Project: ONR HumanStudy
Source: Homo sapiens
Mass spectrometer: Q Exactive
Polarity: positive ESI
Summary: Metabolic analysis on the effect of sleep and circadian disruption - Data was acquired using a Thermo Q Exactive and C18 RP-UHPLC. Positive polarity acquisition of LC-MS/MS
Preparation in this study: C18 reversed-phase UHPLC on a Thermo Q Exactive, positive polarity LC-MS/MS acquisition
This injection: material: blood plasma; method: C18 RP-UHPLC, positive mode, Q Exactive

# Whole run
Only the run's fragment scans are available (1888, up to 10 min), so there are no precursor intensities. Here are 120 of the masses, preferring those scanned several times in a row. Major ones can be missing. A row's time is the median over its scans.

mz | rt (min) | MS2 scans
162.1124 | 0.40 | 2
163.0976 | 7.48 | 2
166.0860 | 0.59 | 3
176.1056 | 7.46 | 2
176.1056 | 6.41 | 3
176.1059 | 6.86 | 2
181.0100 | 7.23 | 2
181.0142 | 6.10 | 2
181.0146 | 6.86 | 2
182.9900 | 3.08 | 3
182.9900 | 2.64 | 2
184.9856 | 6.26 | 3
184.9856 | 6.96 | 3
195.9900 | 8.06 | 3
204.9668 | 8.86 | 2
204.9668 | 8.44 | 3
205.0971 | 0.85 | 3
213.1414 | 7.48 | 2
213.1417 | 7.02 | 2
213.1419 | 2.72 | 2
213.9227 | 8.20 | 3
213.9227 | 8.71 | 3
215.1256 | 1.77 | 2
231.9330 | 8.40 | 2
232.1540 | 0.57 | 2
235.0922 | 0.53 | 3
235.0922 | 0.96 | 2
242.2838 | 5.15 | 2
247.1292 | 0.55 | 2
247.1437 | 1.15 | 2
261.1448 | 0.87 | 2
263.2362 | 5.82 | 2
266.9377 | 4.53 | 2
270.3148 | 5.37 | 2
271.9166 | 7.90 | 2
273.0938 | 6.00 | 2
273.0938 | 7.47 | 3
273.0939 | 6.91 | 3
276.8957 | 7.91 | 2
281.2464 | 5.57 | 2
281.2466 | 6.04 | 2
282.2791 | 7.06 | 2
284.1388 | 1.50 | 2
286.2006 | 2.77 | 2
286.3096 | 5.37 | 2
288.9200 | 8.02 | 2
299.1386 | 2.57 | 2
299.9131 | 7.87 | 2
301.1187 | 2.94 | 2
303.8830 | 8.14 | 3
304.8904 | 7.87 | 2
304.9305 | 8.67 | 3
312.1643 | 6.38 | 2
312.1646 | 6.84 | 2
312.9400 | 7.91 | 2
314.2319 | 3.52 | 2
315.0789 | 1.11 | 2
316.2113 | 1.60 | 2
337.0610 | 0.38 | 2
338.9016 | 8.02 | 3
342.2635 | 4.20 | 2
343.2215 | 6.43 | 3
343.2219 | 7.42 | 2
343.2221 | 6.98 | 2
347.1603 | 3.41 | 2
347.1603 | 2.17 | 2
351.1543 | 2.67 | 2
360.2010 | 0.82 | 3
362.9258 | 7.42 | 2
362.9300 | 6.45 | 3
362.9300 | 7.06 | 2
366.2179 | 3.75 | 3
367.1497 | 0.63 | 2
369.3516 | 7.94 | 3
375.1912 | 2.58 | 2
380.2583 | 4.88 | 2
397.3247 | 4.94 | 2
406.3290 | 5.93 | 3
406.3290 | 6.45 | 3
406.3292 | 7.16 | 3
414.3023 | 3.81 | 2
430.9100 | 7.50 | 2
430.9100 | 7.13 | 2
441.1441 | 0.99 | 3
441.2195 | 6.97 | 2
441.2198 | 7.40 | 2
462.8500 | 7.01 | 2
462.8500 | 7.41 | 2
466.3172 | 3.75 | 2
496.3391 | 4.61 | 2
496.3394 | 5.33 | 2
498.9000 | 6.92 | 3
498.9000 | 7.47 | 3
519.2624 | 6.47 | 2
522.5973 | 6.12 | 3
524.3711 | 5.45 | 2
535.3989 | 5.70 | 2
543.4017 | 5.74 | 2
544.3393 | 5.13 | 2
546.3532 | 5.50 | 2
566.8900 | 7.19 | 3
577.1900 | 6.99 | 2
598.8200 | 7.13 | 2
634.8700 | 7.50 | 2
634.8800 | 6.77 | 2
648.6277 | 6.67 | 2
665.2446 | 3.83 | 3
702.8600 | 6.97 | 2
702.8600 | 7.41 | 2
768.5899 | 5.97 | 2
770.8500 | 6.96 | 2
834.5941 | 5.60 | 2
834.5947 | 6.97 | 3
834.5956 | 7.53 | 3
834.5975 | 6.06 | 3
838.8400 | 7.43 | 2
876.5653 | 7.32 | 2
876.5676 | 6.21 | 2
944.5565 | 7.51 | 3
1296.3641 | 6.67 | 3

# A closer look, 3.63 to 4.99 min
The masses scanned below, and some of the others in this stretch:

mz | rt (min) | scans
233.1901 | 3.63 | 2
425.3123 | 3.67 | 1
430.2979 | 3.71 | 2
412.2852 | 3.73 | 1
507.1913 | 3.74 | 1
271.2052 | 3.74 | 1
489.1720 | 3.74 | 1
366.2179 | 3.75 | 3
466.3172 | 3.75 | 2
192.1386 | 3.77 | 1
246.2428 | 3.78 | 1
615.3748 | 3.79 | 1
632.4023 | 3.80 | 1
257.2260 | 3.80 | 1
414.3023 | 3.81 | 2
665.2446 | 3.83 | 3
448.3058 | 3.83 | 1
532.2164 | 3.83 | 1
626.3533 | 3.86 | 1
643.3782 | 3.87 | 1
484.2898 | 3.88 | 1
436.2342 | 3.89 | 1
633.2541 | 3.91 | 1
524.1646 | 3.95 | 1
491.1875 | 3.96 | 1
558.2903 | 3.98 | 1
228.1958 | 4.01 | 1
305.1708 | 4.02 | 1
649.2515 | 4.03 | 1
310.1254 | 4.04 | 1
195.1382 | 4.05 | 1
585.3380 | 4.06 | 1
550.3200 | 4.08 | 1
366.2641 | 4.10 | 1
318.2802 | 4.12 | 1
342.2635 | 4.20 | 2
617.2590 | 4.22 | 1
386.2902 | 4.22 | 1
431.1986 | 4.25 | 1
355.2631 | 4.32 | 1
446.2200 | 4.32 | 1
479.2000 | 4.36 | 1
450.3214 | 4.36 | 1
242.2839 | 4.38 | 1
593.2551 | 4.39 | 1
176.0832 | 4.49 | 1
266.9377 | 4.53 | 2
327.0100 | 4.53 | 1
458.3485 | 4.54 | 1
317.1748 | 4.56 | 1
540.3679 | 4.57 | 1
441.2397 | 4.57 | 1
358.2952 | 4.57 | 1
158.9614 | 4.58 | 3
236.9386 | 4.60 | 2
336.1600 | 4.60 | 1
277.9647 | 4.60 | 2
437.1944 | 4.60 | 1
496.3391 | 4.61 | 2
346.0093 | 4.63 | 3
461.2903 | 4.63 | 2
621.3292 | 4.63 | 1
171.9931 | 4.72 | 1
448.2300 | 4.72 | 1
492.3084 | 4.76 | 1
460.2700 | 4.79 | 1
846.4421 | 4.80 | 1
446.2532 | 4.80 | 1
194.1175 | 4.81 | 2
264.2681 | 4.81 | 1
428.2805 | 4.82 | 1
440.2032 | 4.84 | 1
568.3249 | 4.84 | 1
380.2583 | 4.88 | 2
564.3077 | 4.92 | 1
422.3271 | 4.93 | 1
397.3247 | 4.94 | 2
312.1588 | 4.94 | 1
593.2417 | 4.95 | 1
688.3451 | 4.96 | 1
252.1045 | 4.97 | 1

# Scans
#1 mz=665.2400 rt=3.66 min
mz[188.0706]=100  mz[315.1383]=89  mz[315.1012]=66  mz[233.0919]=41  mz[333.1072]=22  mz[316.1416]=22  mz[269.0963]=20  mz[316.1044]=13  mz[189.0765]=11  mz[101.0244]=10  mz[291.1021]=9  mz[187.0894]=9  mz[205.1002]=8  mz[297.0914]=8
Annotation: Tentative composition C30H42NaO15+. Another ion of the same compound would help confirm this.

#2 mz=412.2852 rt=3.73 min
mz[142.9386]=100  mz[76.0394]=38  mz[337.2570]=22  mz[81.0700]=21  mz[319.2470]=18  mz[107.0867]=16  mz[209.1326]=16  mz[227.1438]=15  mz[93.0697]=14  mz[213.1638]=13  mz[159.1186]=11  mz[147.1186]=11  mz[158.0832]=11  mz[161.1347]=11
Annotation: Tentative composition C26H38NO3+. Much of the strong signal is not assigned to this ion.

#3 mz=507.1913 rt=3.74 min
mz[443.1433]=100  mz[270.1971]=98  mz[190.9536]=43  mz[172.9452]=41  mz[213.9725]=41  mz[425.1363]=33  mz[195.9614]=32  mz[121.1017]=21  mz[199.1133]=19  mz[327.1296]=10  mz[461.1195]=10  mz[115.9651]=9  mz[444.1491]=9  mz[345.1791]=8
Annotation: Mass differences fit C6H12O6 to 327.1296. By mass alone: 121.1017 C9H13+. Formula: undetermined. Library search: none.

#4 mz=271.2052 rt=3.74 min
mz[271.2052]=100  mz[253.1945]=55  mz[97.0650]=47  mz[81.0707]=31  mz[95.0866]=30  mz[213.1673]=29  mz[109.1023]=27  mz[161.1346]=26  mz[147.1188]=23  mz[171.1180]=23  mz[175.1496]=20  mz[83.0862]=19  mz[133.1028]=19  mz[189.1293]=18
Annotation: Composition C19H27O+; not identified further. A better scan would help confirm this.

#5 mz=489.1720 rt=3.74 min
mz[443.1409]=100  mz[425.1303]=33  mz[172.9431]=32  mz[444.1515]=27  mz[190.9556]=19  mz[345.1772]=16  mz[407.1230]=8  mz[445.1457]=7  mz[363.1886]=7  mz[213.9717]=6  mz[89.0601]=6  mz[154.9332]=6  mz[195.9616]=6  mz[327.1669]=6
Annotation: Mass differences fit CH3NO to 444.1515. By mass alone: 89.0601 C4H9O2+. Formula: undetermined. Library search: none.

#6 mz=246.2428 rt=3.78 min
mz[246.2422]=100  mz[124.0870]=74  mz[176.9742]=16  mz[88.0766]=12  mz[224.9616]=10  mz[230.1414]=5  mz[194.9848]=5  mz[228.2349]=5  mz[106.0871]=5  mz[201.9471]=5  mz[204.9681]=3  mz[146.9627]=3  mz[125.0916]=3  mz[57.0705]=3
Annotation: Tentative composition C14H32NO2+.

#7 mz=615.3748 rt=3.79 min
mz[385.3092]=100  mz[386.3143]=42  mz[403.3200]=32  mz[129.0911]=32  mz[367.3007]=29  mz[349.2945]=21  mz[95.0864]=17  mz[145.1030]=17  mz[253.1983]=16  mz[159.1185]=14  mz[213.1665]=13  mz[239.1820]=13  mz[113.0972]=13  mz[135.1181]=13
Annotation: Composition C32H55O11+; not identified further. Another ion of the same compound would help confirm this.

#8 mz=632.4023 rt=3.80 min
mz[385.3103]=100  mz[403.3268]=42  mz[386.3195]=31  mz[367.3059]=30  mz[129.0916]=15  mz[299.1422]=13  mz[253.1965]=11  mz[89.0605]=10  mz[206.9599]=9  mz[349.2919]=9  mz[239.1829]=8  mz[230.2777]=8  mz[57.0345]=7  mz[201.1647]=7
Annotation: Tentative composition C32H58NO11+. Estimated probability 0.60.
Assigned peaks: 89.0605 = C4H9O2+ | 129.0916 = C7H13O2+ | 201.1647 = C15H21+ | 253.1965 = C19H25+ | 299.1422 = C22H19O+ | 386.3195 = C26H42O2+•

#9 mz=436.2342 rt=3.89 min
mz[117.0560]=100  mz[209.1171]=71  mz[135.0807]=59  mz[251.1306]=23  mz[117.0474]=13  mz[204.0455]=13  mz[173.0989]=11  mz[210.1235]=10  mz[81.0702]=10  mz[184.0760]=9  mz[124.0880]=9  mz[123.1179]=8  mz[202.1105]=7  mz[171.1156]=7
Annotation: By mass alone: 135.0807 C9H11O+, 81.0702 C6H9+. Formula: undetermined. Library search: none.

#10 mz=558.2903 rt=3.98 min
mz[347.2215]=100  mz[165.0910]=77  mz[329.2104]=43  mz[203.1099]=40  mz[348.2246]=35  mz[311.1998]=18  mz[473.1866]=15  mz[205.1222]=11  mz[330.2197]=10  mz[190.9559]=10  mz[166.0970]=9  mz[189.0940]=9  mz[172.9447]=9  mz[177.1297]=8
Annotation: C27H44NO11+; most likely C27H40O11 as [M+NH4]+. No structure assigned. A better scan would help confirm this. Estimated probability 0.90.
Assigned peaks: 165.0910 = C10H13O2+ | 205.1222 = C13H17O2+ | 329.2104 = C21H29O3+ | 330.2197 = C24H28N+ | 347.2215 = C21H31O4+ | 473.1866 = C21H31NO11+•

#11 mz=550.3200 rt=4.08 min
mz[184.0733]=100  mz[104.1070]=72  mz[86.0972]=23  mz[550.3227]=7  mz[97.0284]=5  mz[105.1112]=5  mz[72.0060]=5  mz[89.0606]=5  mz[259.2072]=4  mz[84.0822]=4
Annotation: By mass alone: 104.1070 C5H14NO+, 86.0972 C5H12N+. Often a marker: 104.1070 (choline); isomers are possible. Formula: undetermined. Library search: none.

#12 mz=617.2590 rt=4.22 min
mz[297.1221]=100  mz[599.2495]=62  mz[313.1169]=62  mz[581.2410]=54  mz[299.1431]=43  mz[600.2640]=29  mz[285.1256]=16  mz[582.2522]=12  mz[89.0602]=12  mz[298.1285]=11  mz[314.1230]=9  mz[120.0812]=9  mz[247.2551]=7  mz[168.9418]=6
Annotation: Mass differences fit H2O to 599.2495. By mass alone: 120.0812 C8H10N+, 89.0602 C4H9O2+. Candidate ion formulas, none certain: C33H42KN2O7+ 0.26. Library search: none.

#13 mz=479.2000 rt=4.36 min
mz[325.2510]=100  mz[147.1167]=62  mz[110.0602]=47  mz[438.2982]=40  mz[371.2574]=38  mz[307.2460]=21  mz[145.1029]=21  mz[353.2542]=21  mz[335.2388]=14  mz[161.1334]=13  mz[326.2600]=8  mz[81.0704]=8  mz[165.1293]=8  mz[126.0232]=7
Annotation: By mass alone: 161.1334 C12H17+, 147.1167 C11H15+, 110.0602 C6H8NO+, 81.0704 C6H9+. Formula: undetermined. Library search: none.

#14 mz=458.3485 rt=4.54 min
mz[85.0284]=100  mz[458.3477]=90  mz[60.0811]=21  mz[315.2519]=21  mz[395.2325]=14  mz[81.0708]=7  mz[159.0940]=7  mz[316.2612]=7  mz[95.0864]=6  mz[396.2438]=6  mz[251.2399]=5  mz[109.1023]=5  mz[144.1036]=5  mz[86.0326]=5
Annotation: acylcarnitine; CAR 18:1;O2; C25H47NO6; [M+H]+.
Assigned peaks: 60.0811 = C3H10N+ | 81.0708 = C6H9+ | 85.0284 = C4H5O2+ | 95.0864 = C7H11+ | 315.2519 = C18H35O4+ | 458.3477 = C25H48NO6+ precursor

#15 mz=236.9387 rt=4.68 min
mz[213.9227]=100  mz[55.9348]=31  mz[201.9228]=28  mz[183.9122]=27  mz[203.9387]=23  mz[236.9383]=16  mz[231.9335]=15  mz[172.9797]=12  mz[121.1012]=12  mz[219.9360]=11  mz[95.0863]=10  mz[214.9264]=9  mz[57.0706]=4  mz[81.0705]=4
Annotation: Likely inorganic or metal-containing ion. Estimated probability 0.80.

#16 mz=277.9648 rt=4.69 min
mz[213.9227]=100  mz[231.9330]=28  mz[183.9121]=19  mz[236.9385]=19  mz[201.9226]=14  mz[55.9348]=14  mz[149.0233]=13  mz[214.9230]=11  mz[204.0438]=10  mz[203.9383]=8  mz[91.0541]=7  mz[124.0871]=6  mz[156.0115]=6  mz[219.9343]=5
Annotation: Likely inorganic or metal-containing ion. Estimated probability 0.80.

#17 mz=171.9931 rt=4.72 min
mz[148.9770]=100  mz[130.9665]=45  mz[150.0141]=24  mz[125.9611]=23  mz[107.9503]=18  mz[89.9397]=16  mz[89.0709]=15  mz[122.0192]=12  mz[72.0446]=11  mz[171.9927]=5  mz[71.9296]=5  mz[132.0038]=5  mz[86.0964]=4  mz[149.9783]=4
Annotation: Likely inorganic or metal-containing ion. Estimated probability 0.80.

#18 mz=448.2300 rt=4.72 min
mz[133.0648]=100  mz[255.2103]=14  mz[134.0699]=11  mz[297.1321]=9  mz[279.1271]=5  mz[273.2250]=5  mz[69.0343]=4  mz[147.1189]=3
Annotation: Tentative composition C24H34NO7+. A better scan would help confirm this. Estimated probability 0.75.
Assigned peaks: 69.0343 = C4H5O+ | 133.0648 = C9H9O+ | 255.2103 = C19H27+ | 297.1321 = C15H21O6+

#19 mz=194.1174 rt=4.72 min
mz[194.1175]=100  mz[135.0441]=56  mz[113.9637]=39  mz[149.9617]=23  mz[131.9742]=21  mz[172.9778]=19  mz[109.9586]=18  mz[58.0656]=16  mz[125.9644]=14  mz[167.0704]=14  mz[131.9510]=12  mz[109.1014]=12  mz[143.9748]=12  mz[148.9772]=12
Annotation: Composition C11H16NO2+; not identified further.

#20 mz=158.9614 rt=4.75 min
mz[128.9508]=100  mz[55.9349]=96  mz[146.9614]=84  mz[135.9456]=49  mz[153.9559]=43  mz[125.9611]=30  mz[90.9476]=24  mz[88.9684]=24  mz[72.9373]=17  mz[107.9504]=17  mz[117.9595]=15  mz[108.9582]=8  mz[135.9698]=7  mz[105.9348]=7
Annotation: Likely salt cluster ion. Estimated probability 0.80.

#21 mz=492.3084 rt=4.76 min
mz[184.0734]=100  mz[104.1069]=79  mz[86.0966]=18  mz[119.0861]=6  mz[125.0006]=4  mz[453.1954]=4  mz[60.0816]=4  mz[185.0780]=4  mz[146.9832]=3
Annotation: A weak lead: LPC 16:2, C24H46NO7P, [M+H]+. Estimated probability 0.65.
Assigned peaks: 86.0966 = C5H12N+ | 104.1069 = C5H14NO+ | 119.0861 = C9H11+ | 125.0006 = C2H6O4P+ | 184.0734 = C5H15NO4P+

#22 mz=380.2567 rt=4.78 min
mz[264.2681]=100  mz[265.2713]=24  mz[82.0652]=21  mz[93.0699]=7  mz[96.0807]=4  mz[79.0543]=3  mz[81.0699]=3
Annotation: Likely the lipid SPBP 18:1;O2 (C18H38NO5P, [M+H]+).

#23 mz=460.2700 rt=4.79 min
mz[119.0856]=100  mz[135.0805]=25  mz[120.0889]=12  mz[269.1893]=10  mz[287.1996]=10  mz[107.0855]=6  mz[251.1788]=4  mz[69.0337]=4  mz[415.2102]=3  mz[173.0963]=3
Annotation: Tentative composition C26H38NO6+. A better scan would help confirm this. Estimated probability 0.75.
Assigned peaks: 107.0855 = C8H11+ | 119.0856 = C9H11+ | 135.0805 = C9H11O+ | 251.1788 = C19H23+ | 269.1893 = C19H25O+ | 287.1996 = C19H27O2+

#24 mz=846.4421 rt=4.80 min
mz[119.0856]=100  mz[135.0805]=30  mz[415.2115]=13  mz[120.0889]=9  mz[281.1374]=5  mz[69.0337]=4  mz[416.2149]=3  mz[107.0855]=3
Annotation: Tentative composition C48H64NO12+. Another ion of the same compound would help confirm this. Estimated probability 0.69.
Assigned peaks: 119.0856 = C9H11+ | 135.0805 = C9H11O+ | 281.1374 = C15H21O5+ | 415.2115 = C24H31O6+

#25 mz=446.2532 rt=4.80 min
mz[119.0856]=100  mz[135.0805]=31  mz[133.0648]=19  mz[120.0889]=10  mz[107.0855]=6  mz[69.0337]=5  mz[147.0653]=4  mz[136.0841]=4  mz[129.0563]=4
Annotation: C25H36NO6+; most likely C25H32O6 as [M+NH4]+. No structure assigned. Estimated probability 0.89.
Assigned peaks: 69.0337 = C4H5O+ | 107.0855 = C8H11+ | 119.0856 = C9H11+ | 133.0648 = C9H9O+ | 135.0805 = C9H11O+
Possible structures for C25H32O6 [M+NH4]+ (probability): Cc1ccc(C2OC(C(O)CO)C3OC(c4ccc(C)c(C)c4)OC(C)C3O2)cc1C: 13% | Cc1ccc(C2OC3COC(c4ccc(C(C)C)cc4)OC3C(C(O)CO)O2)cc1C: 9% | Cc1ccc(C2OCC3OC(c4ccc(C(C)C)cc4)OC(C(O)CO)C3O2)cc1C: 5% | other: 73%

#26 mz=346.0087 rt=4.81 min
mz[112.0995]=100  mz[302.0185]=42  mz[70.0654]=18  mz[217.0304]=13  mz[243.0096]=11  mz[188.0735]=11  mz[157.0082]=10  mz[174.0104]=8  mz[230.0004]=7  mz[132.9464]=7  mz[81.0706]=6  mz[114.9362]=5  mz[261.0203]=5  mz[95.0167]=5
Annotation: Likely metal adduct ion. Estimated probability 0.58.

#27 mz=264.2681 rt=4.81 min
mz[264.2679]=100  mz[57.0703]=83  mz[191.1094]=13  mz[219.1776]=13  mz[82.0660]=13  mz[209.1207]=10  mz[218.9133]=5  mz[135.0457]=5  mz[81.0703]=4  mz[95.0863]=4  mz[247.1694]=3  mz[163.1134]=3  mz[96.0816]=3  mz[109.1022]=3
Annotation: Composition C18H34N+; not identified further. A better scan would help confirm this. Estimated probability 0.94.
Assigned peaks: 57.0703 = C4H9+ | 81.0703 = C6H9+ | 82.0660 = C5H8N+ | 95.0863 = C7H11+ | 264.2679 = C18H34N+ precursor

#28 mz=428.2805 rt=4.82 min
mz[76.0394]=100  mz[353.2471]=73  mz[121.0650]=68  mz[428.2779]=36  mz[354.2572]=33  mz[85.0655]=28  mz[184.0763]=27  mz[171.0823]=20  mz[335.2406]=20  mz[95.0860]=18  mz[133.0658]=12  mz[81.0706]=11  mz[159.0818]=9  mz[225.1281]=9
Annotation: C26H38NO4+; most likely C26H37NO4 as [M+H]+. No structure assigned. Estimated probability 0.75.
Assigned peaks: 76.0394 = C2H6NO2+ | 81.0706 = C6H9+ | 85.0655 = C5H9O+ | 95.0860 = C7H11+ | 121.0650 = C8H9O+ | 184.0763 = C12H10NO+ | 225.1281 = C16H17O+ | 353.2471 = C24H33O2+ | 354.2572 = C24H34O2+• | 428.2779 = C26H38NO4+ precursor
Possible structures (probability): CC(CCC(=O)NCC(=O)O)C1CCC2C3CCC4=CC(=O)C=CC4(C)C3CCC12C as [M+H]+ (in silico): 11% | CC(CCC(=O)NCC(=O)O)C1CCC2C3C(O)CC4=CC(=O)CCC4(C)C3CCC12C as [M+H-H2O]+: 5% | other: 84%

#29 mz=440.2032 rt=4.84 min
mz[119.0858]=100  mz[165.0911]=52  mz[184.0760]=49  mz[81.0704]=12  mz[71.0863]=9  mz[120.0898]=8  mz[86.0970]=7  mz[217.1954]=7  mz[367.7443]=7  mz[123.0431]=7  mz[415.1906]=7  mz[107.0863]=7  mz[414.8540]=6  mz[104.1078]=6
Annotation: By mass alone: 119.0858 C9H11+, 107.0863 C8H11+, 104.1078 C5H14NO+, 86.0970 C5H12N+, 81.0704 C6H9+, 71.0863 C5H11+. Formula: undetermined. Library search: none.

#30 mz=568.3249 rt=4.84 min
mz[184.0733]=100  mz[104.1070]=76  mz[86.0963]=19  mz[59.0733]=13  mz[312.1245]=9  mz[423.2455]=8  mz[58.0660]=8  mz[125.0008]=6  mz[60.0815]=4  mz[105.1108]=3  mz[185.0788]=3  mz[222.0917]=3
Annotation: A weak lead: PC 18:1;O2, C26H50NO10P, [M+H]+. Estimated probability 0.65.
Assigned peaks: 58.0660 = C3H8N+ | 86.0963 = C5H12N+ | 104.1070 = C5H14NO+ | 125.0008 = C2H6O4P+ | 184.0733 = C5H15NO4P+ | 312.1245 = C18H18NO4+

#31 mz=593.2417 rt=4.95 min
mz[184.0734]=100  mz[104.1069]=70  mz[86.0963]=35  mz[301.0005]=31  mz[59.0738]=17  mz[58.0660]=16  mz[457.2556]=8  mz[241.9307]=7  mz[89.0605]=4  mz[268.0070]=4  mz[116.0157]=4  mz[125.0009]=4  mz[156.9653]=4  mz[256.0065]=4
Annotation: By mass alone: 104.1069 C5H14NO+, 86.0963 C5H12N+, 58.0660 C3H8N+. Often a marker: 104.1069 (choline); isomers are possible. Formula: undetermined. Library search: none.

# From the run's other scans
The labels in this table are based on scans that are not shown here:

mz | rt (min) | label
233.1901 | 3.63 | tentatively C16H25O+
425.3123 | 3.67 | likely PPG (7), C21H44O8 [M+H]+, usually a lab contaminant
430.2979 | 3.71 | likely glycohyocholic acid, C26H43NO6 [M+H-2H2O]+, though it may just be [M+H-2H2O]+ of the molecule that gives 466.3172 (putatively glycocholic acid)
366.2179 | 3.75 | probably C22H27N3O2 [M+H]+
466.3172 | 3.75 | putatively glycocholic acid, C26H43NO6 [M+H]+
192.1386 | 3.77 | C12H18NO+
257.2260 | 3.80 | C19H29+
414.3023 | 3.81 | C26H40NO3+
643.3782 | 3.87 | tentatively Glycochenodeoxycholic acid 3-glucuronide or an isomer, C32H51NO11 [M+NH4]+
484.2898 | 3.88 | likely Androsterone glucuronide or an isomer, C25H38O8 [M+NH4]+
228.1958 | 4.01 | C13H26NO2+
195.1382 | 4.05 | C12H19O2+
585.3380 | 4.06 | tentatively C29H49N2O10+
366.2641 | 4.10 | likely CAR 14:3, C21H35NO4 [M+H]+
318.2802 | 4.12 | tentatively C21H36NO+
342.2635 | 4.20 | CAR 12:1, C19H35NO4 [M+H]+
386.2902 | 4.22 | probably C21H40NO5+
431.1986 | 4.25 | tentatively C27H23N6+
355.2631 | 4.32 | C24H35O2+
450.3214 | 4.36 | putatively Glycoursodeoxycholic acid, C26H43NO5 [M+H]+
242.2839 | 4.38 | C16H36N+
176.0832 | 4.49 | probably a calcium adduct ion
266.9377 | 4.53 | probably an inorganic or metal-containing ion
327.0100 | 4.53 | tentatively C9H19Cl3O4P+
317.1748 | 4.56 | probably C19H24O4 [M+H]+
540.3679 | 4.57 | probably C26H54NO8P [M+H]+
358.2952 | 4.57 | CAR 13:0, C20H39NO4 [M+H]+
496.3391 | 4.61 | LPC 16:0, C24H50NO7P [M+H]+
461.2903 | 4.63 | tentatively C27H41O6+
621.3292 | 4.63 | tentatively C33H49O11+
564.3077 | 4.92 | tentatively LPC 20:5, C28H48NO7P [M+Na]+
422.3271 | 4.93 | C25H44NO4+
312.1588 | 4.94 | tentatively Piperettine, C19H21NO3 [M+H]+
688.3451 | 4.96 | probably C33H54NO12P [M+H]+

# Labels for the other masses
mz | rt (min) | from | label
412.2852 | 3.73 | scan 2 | tentatively C26H38NO3+ (the spectrum may be mixed)
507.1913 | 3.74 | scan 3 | unlabelled
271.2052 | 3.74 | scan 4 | probably C19H27O+
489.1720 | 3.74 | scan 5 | unlabelled
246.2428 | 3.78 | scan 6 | tentatively C14H32NO2+
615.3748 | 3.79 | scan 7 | probably C32H55O11+
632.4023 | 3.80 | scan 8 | tentatively C32H58NO11+
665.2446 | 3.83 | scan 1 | tentatively C30H42NaO15+
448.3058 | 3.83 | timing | probably [M+H-H2O]+ of the molecule that gives 466.3172 (putatively glycocholic acid)
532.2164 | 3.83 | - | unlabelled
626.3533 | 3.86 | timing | probably [M+H]+ of the molecule that gives 643.3782 (tentatively Glycochenodeoxycholic acid 3-glucuronide or an isomer)
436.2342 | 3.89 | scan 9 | unlabelled
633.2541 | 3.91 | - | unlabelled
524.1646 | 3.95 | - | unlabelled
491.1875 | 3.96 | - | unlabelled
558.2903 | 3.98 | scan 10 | probably C27H40O11 [M+NH4]+
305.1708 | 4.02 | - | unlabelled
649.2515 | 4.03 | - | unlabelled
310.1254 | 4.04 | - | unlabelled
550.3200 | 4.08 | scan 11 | unlabelled
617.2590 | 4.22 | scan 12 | unlabelled
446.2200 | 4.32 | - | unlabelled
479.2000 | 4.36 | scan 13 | unlabelled
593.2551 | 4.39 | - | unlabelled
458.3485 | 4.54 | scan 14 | CAR 18:1;O2, C25H47NO6 [M+H]+
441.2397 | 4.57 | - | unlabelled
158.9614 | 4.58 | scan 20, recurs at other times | probably a salt cluster ion (perhaps background, or a peak's tail)
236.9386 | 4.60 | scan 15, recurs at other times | probably an inorganic or metal-containing ion (perhaps background, or a peak's tail)
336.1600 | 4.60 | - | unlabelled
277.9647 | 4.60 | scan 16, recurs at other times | probably an inorganic or metal-containing ion (perhaps background, or a peak's tail)
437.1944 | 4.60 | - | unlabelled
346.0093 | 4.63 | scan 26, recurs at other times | probably a metal adduct ion (perhaps background, or a peak's tail)
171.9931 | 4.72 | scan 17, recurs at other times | probably an inorganic or metal-containing ion (perhaps background, or a peak's tail)
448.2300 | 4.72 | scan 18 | tentatively C24H34NO7+
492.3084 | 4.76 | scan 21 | tentatively LPC 16:2, C24H46NO7P [M+H]+
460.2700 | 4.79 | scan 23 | tentatively C26H38NO6+
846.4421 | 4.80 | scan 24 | tentatively C48H64NO12+
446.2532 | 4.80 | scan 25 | probably C25H32O6 [M+NH4]+
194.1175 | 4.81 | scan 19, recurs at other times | probably C11H16NO2+ (perhaps background, or a peak's tail)
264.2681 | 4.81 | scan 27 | probably C18H34N+
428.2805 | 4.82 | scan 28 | probably C26H37NO4 [M+H]+
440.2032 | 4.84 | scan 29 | unlabelled
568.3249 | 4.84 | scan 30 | tentatively PC 18:1;O2, C26H50NO10P [M+H]+
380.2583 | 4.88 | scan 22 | likely SPBP 18:1;O2, C18H38NO5P [M+H]+
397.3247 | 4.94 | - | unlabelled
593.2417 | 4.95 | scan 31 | unlabelled
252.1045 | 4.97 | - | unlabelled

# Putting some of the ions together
- At 3.75 min, 2 masses probably come from one molecule, putatively glycocholic acid (C26H43NO6): 466.3172 [M+H]+ and 448.3058 [M+H-H2O]+.
- At 3.87 min, 2 masses probably come from one molecule, tentatively Glycochenodeoxycholic acid 3-glucuronide or an isomer (C32H51NO11): 643.3782 [M+NH4]+ and 626.3533 [M+H]+.